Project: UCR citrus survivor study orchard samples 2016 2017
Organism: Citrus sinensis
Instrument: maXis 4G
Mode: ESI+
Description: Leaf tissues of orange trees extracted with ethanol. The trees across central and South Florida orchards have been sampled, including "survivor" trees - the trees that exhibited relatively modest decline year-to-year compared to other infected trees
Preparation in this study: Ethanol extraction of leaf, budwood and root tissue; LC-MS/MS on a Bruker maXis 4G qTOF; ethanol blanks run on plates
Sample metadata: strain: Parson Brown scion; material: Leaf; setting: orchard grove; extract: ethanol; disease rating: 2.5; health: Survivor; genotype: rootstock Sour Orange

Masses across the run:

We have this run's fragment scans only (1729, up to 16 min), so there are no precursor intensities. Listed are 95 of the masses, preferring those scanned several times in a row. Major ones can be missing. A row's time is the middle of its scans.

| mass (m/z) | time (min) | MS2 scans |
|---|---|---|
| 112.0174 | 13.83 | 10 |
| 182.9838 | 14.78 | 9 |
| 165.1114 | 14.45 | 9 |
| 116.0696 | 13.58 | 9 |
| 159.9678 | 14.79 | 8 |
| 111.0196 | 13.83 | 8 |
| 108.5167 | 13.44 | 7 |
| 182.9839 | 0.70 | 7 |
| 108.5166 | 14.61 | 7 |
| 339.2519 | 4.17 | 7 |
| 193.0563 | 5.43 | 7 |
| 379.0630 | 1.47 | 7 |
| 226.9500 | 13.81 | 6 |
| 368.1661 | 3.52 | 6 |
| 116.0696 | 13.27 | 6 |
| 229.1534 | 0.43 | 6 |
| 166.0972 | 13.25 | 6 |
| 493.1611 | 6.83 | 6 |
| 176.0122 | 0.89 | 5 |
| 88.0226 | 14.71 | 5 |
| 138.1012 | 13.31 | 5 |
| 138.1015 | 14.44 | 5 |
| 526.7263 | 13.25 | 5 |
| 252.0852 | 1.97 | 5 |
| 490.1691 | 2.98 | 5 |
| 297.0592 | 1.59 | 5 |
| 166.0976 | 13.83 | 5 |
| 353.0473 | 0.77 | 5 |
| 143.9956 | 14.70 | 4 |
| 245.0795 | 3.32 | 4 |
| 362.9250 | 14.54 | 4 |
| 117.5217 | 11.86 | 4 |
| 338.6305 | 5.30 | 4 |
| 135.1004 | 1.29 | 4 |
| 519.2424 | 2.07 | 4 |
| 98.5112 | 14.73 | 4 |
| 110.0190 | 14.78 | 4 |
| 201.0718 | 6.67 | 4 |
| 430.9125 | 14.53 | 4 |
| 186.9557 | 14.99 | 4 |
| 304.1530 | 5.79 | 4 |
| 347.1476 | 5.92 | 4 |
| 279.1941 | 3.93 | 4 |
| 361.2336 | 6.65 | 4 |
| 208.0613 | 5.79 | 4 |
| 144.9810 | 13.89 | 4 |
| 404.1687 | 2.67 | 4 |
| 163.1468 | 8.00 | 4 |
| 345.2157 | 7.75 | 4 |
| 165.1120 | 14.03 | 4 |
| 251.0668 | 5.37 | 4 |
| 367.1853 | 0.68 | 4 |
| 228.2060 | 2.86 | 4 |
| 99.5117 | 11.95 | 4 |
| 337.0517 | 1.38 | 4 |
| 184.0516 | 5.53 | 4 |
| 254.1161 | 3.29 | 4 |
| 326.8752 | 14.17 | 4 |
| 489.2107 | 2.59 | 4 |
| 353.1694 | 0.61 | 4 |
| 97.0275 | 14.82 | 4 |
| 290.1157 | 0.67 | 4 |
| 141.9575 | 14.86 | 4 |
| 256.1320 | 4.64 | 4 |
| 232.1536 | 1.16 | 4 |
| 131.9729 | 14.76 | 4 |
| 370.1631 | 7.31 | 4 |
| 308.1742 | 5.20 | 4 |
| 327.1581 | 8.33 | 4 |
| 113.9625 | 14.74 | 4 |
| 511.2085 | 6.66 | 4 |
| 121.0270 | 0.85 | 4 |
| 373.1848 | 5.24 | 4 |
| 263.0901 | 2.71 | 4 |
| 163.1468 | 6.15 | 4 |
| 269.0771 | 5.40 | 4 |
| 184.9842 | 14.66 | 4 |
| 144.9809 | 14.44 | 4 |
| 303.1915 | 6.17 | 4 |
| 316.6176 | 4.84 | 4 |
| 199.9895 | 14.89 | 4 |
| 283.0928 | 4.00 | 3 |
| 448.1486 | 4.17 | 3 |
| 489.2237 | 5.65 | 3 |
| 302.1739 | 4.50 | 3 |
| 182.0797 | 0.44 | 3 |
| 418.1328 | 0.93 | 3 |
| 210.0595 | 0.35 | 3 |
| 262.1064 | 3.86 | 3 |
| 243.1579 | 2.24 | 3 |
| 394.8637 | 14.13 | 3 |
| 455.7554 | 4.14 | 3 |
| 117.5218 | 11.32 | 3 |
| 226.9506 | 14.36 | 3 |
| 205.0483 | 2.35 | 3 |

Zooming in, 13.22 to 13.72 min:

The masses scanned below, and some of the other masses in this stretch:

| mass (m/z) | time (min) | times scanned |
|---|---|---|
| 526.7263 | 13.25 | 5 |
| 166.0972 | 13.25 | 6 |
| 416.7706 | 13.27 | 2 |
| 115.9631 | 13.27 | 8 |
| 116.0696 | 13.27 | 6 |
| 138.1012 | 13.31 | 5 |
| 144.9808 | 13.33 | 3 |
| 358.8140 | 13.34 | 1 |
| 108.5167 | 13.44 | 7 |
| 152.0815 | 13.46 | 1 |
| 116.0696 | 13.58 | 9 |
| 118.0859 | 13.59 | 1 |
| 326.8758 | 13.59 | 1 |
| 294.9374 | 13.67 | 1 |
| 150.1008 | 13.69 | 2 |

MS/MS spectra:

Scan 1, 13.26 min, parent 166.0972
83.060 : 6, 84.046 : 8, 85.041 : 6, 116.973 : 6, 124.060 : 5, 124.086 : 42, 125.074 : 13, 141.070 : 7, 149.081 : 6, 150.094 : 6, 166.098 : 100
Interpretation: Best ion formula, uncertain: C8H12N3O+. This scan alone may not settle the call.

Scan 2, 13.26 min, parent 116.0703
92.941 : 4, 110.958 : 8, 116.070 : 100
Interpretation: Best ion formula, uncertain: C5H10NO2+. This scan alone may not settle the call.

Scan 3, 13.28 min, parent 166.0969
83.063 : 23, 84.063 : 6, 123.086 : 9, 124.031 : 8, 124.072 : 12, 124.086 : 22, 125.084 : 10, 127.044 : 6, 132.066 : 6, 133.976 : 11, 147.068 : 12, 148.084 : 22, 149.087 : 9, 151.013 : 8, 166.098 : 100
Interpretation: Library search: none. Formula: undetermined. Neutral losses: H2O to 148.084, C2H2O to 124.086.

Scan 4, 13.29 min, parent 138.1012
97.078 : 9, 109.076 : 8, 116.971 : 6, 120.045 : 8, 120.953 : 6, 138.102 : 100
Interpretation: Best ion formula, uncertain: C7H12N3+. This scan alone may not settle the call.

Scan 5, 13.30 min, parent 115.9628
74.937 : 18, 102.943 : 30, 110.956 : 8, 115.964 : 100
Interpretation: Reads as inorganic or metal-containing ion. This scan alone may not settle the call. (p = 0.78)

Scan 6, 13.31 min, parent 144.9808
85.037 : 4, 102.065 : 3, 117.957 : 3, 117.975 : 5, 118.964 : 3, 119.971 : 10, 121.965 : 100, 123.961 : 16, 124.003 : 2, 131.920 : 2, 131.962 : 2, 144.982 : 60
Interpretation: Reads as inorganic or metal-containing ion. (p = 0.80)

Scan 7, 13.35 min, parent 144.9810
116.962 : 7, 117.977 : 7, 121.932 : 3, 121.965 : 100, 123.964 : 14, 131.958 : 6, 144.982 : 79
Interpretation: Reads as inorganic or metal-containing ion. (p = 0.80)

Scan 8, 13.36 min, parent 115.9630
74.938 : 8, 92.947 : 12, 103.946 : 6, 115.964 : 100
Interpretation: Reads as inorganic or metal-containing ion. This scan alone may not settle the call. (p = 0.76)

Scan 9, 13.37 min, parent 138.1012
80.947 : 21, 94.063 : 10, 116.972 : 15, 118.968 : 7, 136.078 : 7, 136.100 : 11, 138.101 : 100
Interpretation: Best ion formula, uncertain: C7H12N3+. This scan alone may not settle the call.

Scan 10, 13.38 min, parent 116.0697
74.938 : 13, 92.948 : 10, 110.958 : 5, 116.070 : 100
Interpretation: Best ion formula, uncertain: C5H10NO2+. This scan alone may not settle the call.

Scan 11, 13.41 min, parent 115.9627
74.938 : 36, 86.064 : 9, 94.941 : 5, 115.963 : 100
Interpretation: Reads as inorganic or metal-containing ion. This scan alone may not settle the call. (p = 0.76)

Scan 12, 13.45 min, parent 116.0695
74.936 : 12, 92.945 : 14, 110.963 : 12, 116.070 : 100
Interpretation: Ion formula C5H10NO2+; adduct and structure open. This scan alone may not settle the call.

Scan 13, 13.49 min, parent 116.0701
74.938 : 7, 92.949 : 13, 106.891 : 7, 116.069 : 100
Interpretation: Best ion formula, uncertain: C5H10NO2+.

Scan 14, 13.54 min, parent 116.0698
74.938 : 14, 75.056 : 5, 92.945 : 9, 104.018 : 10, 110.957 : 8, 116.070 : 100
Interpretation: Best ion formula, uncertain: C5H10NO2+.

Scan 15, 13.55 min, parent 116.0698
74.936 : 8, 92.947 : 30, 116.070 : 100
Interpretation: Best ion formula, uncertain: C5H10NO2+.

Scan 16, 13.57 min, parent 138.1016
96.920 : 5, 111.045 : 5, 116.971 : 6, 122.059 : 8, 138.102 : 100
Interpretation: Best ion formula, uncertain: C7H12N3+. This scan alone may not settle the call.

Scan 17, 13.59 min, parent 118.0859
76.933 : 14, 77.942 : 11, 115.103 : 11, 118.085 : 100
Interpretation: Best ion formula, uncertain: C5H12NO2+.

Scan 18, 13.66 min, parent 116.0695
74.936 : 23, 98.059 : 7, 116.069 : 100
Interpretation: Ion formula C5H10NO2+; adduct and structure open. This scan alone may not settle the call.

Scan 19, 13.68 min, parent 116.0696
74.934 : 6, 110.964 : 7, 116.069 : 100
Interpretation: Ion formula C5H10NO2+; adduct and structure open. This scan alone may not settle the call.

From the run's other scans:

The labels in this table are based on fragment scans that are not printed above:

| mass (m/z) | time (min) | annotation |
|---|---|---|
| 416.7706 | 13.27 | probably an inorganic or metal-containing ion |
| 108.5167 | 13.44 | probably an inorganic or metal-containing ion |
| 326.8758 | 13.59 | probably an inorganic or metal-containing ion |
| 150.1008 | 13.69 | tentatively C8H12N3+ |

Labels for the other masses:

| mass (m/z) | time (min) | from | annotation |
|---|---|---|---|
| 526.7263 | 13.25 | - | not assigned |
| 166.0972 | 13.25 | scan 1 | tentatively C8H12N3O+ |
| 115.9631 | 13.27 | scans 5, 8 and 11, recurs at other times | probably an inorganic or metal-containing ion (perhaps background, or a peak's tail) |
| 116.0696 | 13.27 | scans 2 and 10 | tentatively C5H10NO2+ |
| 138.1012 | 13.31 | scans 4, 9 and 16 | tentatively C7H12N3+ |
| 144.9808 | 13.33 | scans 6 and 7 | probably an inorganic or metal-containing ion |
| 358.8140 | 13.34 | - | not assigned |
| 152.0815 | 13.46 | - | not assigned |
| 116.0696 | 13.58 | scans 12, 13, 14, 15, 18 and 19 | probably C5H10NO2+ |
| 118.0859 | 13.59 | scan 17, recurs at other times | tentatively C5H12NO2+ (perhaps background, or a peak's tail) |
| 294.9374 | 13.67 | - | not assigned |